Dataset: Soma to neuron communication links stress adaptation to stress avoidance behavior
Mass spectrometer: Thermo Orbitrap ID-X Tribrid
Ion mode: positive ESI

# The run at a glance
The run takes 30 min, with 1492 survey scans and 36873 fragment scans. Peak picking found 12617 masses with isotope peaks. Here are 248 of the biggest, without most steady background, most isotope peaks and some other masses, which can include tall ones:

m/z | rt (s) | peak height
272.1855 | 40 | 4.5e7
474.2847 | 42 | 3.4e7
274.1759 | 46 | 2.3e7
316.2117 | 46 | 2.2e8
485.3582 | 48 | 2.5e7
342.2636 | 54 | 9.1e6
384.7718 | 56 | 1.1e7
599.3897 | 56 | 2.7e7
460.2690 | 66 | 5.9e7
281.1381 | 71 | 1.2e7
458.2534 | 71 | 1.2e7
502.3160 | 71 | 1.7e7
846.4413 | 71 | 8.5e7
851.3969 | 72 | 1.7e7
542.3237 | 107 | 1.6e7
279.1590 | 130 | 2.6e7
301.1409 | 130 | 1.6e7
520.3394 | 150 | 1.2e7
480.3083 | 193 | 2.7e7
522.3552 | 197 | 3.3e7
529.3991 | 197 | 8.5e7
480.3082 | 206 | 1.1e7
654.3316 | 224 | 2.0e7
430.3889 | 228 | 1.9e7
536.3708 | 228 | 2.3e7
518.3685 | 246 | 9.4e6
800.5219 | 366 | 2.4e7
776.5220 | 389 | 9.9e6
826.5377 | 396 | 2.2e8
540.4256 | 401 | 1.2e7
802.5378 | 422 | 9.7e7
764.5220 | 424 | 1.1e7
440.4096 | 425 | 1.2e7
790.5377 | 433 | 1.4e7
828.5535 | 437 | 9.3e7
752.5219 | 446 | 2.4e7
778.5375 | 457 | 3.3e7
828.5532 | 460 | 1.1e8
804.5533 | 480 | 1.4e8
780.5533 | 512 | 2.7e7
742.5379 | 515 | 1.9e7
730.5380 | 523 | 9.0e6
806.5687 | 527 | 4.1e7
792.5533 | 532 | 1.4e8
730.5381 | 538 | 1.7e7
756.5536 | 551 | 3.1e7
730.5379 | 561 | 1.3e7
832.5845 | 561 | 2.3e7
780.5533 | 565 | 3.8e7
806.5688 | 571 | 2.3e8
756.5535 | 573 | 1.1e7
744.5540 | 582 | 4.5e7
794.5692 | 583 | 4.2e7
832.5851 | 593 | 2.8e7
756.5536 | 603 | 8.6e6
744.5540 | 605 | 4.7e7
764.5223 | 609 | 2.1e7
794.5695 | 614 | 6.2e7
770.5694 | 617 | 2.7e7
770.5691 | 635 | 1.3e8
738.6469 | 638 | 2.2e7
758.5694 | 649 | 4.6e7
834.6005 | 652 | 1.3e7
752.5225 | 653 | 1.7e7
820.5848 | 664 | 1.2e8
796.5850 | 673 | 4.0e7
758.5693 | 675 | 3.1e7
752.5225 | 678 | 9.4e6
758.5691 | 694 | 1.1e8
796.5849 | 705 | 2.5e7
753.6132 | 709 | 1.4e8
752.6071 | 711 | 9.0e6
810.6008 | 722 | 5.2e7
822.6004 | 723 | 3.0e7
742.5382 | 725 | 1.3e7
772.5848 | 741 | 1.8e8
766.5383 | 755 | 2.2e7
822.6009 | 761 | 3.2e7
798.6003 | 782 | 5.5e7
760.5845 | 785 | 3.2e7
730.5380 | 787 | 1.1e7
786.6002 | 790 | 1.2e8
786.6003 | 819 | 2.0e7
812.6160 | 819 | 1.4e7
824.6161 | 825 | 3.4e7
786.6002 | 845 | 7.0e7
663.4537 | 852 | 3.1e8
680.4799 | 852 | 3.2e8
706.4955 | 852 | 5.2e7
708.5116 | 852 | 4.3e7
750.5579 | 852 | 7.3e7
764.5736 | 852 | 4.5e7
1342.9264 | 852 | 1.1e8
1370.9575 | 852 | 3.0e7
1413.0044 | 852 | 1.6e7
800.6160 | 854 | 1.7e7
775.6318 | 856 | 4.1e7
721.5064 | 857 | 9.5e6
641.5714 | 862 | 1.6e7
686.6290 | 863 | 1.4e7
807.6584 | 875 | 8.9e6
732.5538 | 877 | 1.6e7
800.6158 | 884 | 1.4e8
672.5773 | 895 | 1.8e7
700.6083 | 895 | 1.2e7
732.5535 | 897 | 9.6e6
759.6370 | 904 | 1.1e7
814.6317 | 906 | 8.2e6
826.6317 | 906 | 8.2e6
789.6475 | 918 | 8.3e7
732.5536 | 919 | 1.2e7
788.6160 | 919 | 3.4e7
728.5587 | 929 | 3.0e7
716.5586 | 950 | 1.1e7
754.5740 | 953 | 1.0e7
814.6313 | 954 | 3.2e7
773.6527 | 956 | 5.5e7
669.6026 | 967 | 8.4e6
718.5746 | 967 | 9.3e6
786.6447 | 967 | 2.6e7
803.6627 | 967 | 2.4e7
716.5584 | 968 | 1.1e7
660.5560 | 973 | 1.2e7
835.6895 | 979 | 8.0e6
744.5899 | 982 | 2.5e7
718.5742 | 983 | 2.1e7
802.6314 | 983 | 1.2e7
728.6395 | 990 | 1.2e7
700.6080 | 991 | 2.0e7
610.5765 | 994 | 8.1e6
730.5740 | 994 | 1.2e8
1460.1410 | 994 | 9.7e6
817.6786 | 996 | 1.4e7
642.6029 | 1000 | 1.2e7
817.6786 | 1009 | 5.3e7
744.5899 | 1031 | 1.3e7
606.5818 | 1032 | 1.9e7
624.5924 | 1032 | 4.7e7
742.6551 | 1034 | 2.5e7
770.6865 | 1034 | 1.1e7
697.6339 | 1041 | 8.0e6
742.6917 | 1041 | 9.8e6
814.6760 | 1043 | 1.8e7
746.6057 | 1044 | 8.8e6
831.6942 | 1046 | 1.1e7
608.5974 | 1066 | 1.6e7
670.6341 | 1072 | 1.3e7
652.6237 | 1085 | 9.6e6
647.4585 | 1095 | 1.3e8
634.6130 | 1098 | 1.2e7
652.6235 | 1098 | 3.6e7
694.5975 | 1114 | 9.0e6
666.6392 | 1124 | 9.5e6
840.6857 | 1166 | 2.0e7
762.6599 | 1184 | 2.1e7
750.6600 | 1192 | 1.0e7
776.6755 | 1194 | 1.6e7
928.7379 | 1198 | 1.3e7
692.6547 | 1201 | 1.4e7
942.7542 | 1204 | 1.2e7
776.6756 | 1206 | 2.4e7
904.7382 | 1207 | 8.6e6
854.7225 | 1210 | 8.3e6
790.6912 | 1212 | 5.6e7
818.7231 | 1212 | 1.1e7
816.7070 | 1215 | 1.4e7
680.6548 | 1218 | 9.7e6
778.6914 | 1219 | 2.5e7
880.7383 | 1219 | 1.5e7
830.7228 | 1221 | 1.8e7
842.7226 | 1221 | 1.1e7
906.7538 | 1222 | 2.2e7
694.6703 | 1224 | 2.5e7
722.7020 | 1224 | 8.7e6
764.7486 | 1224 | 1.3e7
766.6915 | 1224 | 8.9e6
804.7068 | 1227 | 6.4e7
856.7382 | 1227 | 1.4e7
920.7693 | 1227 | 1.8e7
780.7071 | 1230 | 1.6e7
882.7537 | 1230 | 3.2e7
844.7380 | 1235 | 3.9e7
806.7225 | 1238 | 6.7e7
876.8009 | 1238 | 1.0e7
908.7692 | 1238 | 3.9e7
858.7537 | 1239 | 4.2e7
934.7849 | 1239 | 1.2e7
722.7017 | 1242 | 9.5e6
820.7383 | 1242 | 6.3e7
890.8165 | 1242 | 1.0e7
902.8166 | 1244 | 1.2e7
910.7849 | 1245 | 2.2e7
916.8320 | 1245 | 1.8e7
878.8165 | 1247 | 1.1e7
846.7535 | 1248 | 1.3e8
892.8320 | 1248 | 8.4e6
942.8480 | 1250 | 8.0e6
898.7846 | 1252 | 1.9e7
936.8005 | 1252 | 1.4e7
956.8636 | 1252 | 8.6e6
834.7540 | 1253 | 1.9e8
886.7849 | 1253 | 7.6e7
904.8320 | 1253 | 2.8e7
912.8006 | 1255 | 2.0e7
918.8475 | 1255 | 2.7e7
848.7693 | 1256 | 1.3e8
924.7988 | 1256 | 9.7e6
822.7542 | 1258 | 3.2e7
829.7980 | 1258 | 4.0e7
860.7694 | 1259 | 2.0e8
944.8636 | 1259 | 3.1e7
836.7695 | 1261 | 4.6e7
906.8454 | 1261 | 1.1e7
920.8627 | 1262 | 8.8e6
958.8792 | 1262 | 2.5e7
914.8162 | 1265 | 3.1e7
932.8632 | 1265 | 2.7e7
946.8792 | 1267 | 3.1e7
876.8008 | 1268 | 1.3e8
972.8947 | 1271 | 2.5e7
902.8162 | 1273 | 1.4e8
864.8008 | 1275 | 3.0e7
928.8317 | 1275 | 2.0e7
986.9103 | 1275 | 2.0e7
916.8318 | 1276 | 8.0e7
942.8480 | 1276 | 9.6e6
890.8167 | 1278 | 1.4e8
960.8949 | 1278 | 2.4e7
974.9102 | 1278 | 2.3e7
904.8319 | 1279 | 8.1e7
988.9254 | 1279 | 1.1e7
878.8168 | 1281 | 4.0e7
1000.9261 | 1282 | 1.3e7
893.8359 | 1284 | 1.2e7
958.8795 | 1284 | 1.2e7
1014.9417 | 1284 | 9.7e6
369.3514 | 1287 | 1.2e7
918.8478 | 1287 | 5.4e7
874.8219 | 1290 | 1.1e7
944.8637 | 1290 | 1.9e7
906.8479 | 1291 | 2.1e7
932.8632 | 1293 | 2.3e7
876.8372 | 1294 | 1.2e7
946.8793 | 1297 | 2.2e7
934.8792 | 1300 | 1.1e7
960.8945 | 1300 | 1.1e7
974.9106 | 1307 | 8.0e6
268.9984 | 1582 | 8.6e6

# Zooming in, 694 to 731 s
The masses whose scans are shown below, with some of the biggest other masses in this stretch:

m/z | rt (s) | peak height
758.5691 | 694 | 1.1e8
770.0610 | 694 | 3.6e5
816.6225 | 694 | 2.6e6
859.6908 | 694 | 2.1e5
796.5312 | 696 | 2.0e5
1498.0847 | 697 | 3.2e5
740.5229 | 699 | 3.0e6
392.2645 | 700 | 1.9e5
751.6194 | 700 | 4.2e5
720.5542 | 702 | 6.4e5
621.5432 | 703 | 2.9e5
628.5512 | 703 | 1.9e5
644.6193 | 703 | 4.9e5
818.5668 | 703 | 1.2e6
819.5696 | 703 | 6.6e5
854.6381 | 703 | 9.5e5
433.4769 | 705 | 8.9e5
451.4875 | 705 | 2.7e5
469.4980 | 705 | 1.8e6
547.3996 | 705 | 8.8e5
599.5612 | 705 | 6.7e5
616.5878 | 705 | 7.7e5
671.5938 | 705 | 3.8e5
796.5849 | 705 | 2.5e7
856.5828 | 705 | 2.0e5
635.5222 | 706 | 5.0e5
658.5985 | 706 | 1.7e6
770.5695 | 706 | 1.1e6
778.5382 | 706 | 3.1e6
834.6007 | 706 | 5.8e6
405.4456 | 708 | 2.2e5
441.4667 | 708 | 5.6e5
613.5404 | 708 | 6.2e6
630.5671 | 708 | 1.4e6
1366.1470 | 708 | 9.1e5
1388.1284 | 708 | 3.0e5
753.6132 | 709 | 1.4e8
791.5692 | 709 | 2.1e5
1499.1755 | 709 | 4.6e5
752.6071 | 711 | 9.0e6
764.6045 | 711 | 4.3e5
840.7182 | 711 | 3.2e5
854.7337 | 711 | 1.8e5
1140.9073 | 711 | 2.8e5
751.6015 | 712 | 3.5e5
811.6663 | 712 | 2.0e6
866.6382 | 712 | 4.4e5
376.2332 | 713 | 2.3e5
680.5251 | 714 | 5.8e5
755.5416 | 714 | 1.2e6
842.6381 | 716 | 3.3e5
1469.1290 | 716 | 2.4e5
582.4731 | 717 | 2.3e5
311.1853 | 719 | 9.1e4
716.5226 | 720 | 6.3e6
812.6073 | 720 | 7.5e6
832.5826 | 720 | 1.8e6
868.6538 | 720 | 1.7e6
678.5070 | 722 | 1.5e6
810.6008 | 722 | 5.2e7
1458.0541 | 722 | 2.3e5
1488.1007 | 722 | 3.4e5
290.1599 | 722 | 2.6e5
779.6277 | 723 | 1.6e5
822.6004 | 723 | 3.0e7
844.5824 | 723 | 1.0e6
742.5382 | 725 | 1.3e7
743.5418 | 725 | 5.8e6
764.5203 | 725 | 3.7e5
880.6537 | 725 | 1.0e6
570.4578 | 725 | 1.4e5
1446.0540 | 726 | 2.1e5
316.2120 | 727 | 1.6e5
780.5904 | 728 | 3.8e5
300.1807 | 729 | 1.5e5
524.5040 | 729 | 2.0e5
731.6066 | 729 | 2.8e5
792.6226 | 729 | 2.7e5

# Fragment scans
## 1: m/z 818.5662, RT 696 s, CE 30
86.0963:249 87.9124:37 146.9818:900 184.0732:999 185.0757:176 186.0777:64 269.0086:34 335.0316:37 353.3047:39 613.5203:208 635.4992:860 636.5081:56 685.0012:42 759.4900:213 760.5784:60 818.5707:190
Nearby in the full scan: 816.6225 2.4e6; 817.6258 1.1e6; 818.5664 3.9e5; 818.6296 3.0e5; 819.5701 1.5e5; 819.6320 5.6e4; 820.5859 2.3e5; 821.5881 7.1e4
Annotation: Tentative composition C45H82NNaO8P+. Estimated probability 0.82.
Peak formulas, by exact mass: 86.0963 C5H12N+ | 146.9818 C2H5NaO4P+ | 613.5203 C43H67NO+• | 636.5081 C36H72NNaO4P+ | 759.4900 C42H73NaO8P+ (C3H9N lost) | 818.5707 C45H82NNaO8P+ precursor

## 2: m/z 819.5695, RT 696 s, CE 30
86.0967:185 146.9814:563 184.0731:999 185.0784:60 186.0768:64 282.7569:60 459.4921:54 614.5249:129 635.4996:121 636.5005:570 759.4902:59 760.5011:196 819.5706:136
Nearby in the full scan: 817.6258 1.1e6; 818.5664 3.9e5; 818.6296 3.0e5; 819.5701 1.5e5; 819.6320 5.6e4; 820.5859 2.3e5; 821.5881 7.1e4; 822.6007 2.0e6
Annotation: Tentative composition C45H82NNaO8P+. What was isolated is the M+1 isotope of that ion. Estimated probability 0.81.

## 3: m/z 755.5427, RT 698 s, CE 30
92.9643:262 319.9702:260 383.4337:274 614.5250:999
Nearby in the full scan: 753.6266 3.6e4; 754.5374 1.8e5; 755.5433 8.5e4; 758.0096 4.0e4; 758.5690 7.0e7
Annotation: Tentative composition C42H77NO8P+.

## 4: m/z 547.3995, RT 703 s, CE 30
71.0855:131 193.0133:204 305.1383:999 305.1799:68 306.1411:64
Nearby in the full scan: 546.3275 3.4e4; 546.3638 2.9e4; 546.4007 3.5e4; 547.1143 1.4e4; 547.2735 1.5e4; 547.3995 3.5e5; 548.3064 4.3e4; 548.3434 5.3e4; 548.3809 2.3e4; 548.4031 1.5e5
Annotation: Ion C33H55O6+, likely [M+H]+ of C33H54O6; structure open. Estimated probability 1.00. Likely class: Benzene and substituted derivatives.
Peak formulas, by exact mass: 71.0855 C5H11+ | 193.0133 C9H5O5+ | 305.1383 C17H21O5+
Ranked candidates for C33H54O6 [M+H]+: trioctyl benzene-1,2,4-tricarboxylate, CCCCCCCCOC(=O)c1ccc(C(=O)OCCCCCCCC)c(C(=O)OCCCCCCCC)c1, p=0.19 | Tris(2-ethylhexyl)trimellitate, CCCCC(CC)COC(=O)c1ccc(C(=O)OCC(CC)CCCC)c(C(=O)OCC(CC)CCCC)c1, p=0.15 | tris(6-methylheptyl) benzene-1,2,4-tricarboxylate, CC(C)CCCCCOC(=O)c1ccc(C(=O)OCCCCCC(C)C)c(C(=O)OCCCCCC(C)C)c1, p=0.06 | something else, p=0.60

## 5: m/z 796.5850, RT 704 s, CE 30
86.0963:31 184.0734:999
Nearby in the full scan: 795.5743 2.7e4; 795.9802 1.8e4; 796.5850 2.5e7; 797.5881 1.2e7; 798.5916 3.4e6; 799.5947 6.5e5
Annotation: Tentative composition C45H83NO8P+.
Peak formulas, by exact mass: 184.0734 C5H15NO4P+

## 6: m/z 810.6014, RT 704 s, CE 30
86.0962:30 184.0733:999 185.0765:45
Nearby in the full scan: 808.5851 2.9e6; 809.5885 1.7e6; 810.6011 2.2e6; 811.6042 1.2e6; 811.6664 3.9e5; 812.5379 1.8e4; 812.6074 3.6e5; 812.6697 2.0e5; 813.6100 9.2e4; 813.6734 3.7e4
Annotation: Ion C46H85NO8P+, likely [M+H]+ of C46H84NO8P; structure open. Estimated probability 0.92. Likely class: Glycerophospholipids.
Peak formulas, by exact mass: 184.0733 C5H15NO4P+

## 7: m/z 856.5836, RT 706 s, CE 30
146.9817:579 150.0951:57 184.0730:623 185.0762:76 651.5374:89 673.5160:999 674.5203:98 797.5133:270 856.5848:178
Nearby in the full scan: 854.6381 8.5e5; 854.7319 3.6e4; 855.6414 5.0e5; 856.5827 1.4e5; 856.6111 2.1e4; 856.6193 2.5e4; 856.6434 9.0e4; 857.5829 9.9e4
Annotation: Ion C48H84NNaO8P+, likely [M+Na]+ of C48H84NO8P; structure open. Estimated probability 0.91.
Peak formulas, by exact mass: 146.9817 C2H5NaO4P+ | 856.5848 C48H84NNaO8P+ precursor

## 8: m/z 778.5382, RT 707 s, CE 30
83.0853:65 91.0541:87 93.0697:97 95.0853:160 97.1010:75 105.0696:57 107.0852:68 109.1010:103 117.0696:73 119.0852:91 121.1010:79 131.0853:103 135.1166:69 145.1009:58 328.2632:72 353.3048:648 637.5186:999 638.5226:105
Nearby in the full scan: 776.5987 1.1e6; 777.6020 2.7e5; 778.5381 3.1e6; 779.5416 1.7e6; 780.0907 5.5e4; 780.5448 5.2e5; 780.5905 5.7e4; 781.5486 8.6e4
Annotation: The ion is C44H77NO8P+. Estimated probability 1.00.
Peak formulas, by exact mass: 83.0853 C6H11+ | 91.0541 C7H7+ | 93.0697 C7H9+ | 95.0853 C7H11+ | 97.1010 C7H13+ | 105.0696 C8H9+ | 107.0852 C8H11+ | 109.1010 C8H13+ | 117.0696 C9H9+ | 119.0852 C9H11+ | 121.1010 C9H13+ | 131.0853 C10H11+ | 135.1166 C10H15+ | 145.1009 C11H13+ | 328.2632 C22H34NO+ | 353.3048 C22H41O3+ | 637.5186 C42H69O4+

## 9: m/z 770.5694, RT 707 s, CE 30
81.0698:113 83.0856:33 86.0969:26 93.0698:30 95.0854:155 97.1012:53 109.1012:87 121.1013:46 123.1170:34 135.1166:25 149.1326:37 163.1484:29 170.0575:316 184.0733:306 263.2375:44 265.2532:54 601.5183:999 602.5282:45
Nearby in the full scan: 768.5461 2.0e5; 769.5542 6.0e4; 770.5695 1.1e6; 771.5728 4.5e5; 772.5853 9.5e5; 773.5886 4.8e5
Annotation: [M+H]+ of PE 38:3, C43H80NO8P. Estimated probability 0.99.
Peak formulas, by exact mass: 81.0698 C6H9+ | 95.0854 C7H11+ | 97.1012 C7H13+ | 109.1012 C8H13+ | 121.1013 C9H13+ | 170.0575 C4H13NO4P+ | 184.0733 C5H15NO4P+ | 263.2375 C18H31O+ | 601.5183 C39H69O4+ | 602.5282 C42H68NO+

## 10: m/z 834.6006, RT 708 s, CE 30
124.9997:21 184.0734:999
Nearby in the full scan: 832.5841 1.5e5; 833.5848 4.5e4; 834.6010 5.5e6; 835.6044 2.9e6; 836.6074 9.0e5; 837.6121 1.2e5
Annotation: Elutes with scan 7, and together they fit one molecule, C48H84NO8P, as [M+Na]+ there and [M+H]+ here. The ion is then C48H85NO8P+.
Peak formulas, by exact mass: 184.0734 C5H15NO4P+

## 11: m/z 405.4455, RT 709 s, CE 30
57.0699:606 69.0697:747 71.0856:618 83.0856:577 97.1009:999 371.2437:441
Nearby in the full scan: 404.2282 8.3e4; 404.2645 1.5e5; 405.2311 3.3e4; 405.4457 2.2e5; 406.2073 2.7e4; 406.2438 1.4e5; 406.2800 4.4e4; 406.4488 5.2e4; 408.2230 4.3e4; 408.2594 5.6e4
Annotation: Precursor ion composition C29H57+; no structure assigned.
Peak formulas, by exact mass: 57.0699 C4H9+ | 69.0697 C5H9+ | 71.0856 C5H11+ | 83.0856 C6H11+ | 97.1009 C7H13+

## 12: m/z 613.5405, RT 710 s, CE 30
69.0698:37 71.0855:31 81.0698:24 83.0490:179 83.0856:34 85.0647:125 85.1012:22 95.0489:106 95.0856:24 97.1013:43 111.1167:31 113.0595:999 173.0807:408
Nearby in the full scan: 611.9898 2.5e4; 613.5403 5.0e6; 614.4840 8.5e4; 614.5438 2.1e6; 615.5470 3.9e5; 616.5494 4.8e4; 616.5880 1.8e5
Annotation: Ion C37H73O6+, likely [M+H]+ of C37H72O6; structure open. Estimated probability 0.84.
Peak formulas, by exact mass: 83.0490 C5H7O+ | 85.0647 C5H9O+ | 95.0489 C6H7O+ | 97.1013 C7H13+ | 113.0595 C6H9O2+ | 173.0807 C8H13O4+
Ranked candidates for C37H72O6 [M+H]+: CC(=O)OC1CC(O)C(OC(C)CCCCCCCCCCCCCCCCCCCCCCCCCC(C)O)OC1C (in silico), p=0.10 | something else, p=0.90

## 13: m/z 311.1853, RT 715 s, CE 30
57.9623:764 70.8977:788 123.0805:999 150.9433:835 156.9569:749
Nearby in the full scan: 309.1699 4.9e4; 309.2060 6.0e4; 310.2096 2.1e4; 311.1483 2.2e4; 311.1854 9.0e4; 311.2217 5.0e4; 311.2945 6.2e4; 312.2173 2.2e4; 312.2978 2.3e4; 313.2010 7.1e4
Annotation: Tentative composition C17H27O5+. Some main peaks are unassigned, so the spectrum may be mixed. The spectrum may be mixed.

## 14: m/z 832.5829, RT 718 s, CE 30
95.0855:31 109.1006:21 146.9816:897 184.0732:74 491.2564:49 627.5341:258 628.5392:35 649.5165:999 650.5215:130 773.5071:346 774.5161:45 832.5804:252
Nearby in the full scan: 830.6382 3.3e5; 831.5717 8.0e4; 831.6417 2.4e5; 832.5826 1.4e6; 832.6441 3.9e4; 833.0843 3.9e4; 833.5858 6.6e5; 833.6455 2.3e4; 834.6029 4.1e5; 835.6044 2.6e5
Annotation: Ion C46H84NNaO8P+, likely [M+Na]+ of C46H84NO8P; structure open. Estimated probability 0.94.
Peak formulas, by exact mass: 146.9816 C2H5NaO4P+ | 627.5341 C41H71O4+ | 773.5071 C43H75NaO8P+ (C3H9N lost) | 832.5804 C46H84NNaO8P+ precursor

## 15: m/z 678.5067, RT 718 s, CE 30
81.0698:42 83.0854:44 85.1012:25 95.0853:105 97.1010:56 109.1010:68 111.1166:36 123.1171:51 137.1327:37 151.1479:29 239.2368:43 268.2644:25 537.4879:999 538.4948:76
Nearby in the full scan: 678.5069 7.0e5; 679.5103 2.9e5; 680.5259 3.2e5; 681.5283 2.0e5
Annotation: Fragments are those of a phosphatidylethanolamine. Mass fits PE 31:0, C36H72NO8P, as [M+H]+. Sum composition; the individual chains are not resolved.
Peak formulas, by exact mass: 81.0698 C6H9+ | 83.0854 C6H11+ | 95.0853 C7H11+ | 97.1010 C7H13+ | 109.1010 C8H13+ | 123.1171 C9H15+ | 239.2368 C16H31O+ | 537.4879 C34H65O4+

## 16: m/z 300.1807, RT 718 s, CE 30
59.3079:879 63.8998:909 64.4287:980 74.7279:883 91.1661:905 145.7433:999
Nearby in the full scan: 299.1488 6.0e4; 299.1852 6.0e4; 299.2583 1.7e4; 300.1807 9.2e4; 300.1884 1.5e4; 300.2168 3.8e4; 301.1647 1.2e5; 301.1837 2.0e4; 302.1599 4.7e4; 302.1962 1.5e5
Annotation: The ion is C15H26NO5+. Another ion of the same compound would help confirm this. Some main peaks are unassigned, so the spectrum may be mixed.

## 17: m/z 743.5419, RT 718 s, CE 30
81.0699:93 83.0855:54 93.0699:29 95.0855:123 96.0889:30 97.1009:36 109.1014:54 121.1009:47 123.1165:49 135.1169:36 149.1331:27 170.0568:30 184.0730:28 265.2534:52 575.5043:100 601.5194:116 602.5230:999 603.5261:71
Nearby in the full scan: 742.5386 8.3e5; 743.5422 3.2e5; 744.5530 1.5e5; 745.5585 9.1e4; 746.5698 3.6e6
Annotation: The ion is C41H77NO8P+. What was isolated is the M+1 isotope of that ion.

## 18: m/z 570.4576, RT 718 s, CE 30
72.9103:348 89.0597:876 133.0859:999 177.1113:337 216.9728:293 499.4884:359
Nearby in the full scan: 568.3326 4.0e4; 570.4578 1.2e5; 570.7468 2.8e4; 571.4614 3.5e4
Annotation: Ion C29H64NO9+, likely [M+NH4]+ of C29H60O9; structure open. Estimated probability 0.89. Likely class: Organooxygen compounds.
Peak formulas, by exact mass: 89.0597 C4H9O2+ | 133.0859 C6H13O3+ | 177.1113 C8H17O4+

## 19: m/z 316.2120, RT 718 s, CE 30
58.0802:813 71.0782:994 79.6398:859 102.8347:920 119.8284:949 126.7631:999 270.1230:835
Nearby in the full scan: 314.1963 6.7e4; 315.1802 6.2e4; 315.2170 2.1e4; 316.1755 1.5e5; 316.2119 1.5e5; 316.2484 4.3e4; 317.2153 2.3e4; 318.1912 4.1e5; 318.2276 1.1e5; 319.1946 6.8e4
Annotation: Tentative composition C16H30NO5+. A better scan would help confirm this. Some main peaks are unassigned, so the spectrum may be mixed. The spectrum may be mixed.

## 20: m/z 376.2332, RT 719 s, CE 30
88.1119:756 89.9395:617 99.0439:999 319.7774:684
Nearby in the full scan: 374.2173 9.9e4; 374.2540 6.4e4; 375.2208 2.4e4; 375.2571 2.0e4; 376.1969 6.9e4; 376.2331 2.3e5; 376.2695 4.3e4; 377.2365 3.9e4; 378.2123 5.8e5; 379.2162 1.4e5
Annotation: Tentative composition C18H34NO7+. A better scan would help confirm this. Estimated probability 0.85.
Peak formulas, by exact mass: 88.1119 C5H14N+ | 99.0439 C5H7O2+

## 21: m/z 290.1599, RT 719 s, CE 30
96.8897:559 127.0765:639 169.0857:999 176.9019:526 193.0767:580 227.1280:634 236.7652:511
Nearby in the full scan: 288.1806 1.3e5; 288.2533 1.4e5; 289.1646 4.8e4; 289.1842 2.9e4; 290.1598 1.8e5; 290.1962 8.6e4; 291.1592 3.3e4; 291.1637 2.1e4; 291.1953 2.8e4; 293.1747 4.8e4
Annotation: The ion is C13H24NO6+. A better scan would help confirm this.

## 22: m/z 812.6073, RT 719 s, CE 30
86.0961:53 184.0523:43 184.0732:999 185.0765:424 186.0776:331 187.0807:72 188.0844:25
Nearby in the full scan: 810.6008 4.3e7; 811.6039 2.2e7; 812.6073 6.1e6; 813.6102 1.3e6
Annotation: [M+H]+ of PC 38:4, C46H84NO8P. What was isolated is the M+2 isotope of that ion. Estimated probability 0.91.

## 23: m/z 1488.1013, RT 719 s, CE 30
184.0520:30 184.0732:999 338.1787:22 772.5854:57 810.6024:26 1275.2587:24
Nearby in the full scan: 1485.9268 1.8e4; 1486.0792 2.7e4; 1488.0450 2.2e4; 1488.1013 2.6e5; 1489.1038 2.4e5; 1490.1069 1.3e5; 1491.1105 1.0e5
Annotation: Tentatively CCCCCCC=CCCCCCCCC(=O)OCC(COP(=O)(O)OCCN(C)C)OC(=O)CCCCCCCCC=CCCCCCCC or a related isomer (C41H78NO8P, [2M+H]+). Estimated probability 0.52. Likely class: Glycerophospholipids. Another ion of the same compound would help confirm this.
Peak formulas, by exact mass: 184.0732 C5H15NO4P+

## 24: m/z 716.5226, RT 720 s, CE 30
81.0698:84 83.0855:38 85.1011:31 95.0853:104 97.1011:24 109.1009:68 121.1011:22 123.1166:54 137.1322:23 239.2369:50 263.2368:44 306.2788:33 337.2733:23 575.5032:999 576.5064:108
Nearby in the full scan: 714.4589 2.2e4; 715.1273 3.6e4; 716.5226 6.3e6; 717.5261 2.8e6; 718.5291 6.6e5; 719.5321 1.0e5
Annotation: PE 34:2, C39H74NO8P, [M+H]+; phosphatidylethanolamine by its class-specific fragments. Only the total of carbons and double bonds is known.
Peak formulas, by exact mass: 81.0698 C6H9+ | 95.0853 C7H11+ | 109.1009 C8H13+ | 123.1166 C9H15+ | 239.2369 C16H31O+ | 263.2368 C18H31O+ | 575.5032 C37H67O4+

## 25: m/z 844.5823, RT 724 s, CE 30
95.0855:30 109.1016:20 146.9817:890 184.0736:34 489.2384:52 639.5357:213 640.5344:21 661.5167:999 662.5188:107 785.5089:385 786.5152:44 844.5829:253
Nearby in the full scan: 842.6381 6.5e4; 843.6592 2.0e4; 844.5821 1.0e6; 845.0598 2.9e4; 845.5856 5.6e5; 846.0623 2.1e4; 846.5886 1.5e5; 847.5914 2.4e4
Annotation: Ion C47H84NNaO8P+, likely [M+Na]+ of C47H84NO8P; structure open. Estimated probability 0.98.
Peak formulas, by exact mass: 146.9817 C2H5NaO4P+ | 785.5089 C44H75NaO8P+ (C3H9N lost) | 844.5829 C47H84NNaO8P+ precursor

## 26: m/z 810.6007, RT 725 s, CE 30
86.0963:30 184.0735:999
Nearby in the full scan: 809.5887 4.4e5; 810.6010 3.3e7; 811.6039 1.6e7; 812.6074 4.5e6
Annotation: [M+H]+ of PC 38:4, C46H84NO8P. Estimated probability 0.98.
Peak formulas, by exact mass: 184.0735 C5H15NO4P+

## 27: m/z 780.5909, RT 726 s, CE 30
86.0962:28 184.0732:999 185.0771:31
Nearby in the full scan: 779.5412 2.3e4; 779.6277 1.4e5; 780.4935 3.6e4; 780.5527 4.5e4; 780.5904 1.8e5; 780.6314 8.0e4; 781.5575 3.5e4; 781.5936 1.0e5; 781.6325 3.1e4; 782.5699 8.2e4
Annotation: The ion is C45H83NO7P+. Estimated probability 0.99. Likely class: Glycerophospholipids.
Peak formulas, by exact mass: 184.0732 C5H15NO4P+

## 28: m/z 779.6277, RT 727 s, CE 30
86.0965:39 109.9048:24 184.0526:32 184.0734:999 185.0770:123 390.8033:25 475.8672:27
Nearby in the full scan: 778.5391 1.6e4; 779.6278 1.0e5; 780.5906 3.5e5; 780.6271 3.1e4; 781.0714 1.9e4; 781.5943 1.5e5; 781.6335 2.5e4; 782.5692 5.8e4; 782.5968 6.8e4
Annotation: Ion C42H88N2O8P+, likely [M+NH4]+ of C42H84NO8P; structure open. Estimated probability 0.90.
Peak formulas, by exact mass: 184.0734 C5H15NO4P+

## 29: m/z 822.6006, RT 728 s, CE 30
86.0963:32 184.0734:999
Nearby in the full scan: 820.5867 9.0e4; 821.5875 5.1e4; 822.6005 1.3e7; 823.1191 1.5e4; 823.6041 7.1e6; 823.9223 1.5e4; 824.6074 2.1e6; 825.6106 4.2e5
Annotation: Elutes with scan 25, and the two masses fit one molecule, C47H84NO8P, as [M+Na]+ there and [M+H]+ here. That would make the ion C47H85NO8P+.
Peak formulas, by exact mass: 184.0734 C5H15NO4P+

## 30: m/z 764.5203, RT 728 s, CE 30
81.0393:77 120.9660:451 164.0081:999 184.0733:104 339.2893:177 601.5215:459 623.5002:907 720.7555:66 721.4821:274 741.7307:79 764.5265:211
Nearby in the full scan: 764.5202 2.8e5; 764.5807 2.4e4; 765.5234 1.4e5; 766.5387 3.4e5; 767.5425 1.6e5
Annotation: The ion is C41H76NNaO8P+. Estimated probability 0.98.
Peak formulas, by exact mass: 164.0081 C2H8NNaO4P+ | 339.2893 C21H39O3+ | 764.5265 C41H76NNaO8P+ precursor

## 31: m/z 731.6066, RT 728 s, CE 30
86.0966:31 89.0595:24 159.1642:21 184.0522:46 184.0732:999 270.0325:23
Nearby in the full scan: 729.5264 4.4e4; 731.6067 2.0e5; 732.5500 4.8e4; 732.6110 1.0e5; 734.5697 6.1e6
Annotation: sphingomyelin; SM 36:1;O2; C41H83N2O6P; [M+H]+. Sum composition; the individual chains are not resolved.
Peak formulas, by exact mass: 184.0732 C5H15NO4P+

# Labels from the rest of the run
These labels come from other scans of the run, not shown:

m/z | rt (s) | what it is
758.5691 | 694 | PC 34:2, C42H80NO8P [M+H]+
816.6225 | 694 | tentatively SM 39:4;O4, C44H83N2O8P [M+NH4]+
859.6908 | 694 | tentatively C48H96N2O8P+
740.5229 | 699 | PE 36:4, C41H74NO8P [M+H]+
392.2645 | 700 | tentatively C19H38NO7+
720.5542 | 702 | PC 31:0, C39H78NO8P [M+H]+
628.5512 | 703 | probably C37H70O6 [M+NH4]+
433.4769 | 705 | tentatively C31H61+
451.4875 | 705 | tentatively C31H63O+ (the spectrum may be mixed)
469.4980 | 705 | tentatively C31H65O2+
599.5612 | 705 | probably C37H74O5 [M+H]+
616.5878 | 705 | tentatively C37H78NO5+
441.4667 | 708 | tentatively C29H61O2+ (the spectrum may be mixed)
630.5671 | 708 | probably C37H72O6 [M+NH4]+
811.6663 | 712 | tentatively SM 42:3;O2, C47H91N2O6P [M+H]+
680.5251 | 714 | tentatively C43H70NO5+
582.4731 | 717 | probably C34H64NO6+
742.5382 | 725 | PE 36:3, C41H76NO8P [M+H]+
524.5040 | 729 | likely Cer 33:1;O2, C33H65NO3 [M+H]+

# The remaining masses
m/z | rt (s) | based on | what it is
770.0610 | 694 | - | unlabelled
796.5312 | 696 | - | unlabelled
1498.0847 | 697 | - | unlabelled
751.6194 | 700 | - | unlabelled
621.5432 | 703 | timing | probably [M+Na]+ of the molecule that gives 599.5612 (C37H74O5)
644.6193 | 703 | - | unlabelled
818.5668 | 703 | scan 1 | tentatively C45H82NNaO8P+
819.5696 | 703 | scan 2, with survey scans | probably an isotope peak of 818.5668
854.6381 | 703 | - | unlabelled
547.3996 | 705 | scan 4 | probably C33H54O6 [M+H]+
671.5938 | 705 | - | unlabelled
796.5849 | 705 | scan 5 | tentatively C45H83NO8P+
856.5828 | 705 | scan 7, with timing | probably [M+Na]+ of the molecule that gives 834.6007 (C48H84NO8P)
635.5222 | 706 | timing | probably [M+Na]+ of the molecule that gives 613.5404 (C37H72O6)
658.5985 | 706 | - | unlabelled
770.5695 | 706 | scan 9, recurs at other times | PE 38:3, C43H80NO8P [M+H]+ (perhaps background, or a peak's tail)
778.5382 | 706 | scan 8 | C44H77NO8P+
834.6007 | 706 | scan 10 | probably C48H84NO8P [M+H]+
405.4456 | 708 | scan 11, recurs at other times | C29H57+ (perhaps background, or a peak's tail)
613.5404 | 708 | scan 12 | probably C37H72O6 [M+H]+
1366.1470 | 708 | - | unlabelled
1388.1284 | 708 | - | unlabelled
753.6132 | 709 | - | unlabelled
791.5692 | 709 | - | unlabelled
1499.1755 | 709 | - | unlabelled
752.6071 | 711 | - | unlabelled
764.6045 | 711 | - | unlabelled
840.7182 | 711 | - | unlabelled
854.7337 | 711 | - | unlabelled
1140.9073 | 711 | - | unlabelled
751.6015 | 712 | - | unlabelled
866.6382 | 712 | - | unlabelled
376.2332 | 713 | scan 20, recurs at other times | tentatively C18H34NO7+ (perhaps background, or a peak's tail)
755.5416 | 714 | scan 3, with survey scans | probably an isotope peak of 754.5385
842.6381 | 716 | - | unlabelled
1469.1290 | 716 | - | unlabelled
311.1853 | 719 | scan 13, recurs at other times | tentatively C17H27O5+ (the spectrum may be mixed) (perhaps background, or a peak's tail)
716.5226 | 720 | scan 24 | PE 34:2, C39H74NO8P [M+H]+
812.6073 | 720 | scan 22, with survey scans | probably an isotope peak of 810.6008
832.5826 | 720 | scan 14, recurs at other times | probably C46H84NO8P [M+Na]+ (perhaps background, or a peak's tail)
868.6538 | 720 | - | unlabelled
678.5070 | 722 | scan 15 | PE 31:0, C36H72NO8P [M+H]+
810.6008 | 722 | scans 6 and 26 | PC 38:4, C46H84NO8P [M+H]+
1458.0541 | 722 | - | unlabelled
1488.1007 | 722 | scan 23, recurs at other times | tentatively CCCCCCC=CCCCCCCCC(=O)OCC(COP(=O)(O)OCCN(C)C)OC(=O)CCCCCCCCC=CCCCCCCC or an isomer, C41H78NO8P [2M+H]+ (perhaps background, or a peak's tail)
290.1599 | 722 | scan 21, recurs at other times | probably C13H24NO6+ (perhaps background, or a peak's tail)
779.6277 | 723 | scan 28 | probably C42H84NO8P [M+NH4]+
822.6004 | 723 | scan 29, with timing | probably [M+H]+ of the molecule that gives 844.5824 (C47H84NO8P)
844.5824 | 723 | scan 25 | probably C47H84NO8P [M+Na]+
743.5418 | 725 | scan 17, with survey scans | probably an isotope peak of 742.5382
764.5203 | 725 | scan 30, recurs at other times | C41H76NNaO8P+ (perhaps background, or a peak's tail)
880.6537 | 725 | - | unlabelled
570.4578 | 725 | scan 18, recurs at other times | probably C29H60O9 [M+NH4]+ (perhaps background, or a peak's tail)
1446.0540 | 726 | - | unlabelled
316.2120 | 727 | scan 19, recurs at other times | tentatively C16H30NO5+ (the spectrum may be mixed) (perhaps background, or a peak's tail)
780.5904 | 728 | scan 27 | C45H83NO7P+
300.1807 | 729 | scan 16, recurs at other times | probably C15H26NO5+ (the spectrum may be mixed) (perhaps background, or a peak's tail)
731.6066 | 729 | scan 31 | SM 36:1;O2, C41H83N2O6P [M+H]+
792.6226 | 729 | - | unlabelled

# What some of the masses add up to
- At 705 s, 2 masses probably come from one molecule, C37H74O5: 599.5612 [M+H]+ and 621.5432 [M+Na]+.
- At 706 s, 2 masses probably come from one molecule, C48H84NO8P: 834.6007 [M+H]+ and 856.5828 [M+Na]+.
- At 708 s, 2 masses probably come from one molecule, C37H72O6: 613.5404 [M+H]+ and 635.5222 [M+Na]+.
- At 723 s, 2 masses probably come from one molecule, C47H84NO8P: 844.5824 [M+Na]+ and 822.6004 [M+H]+.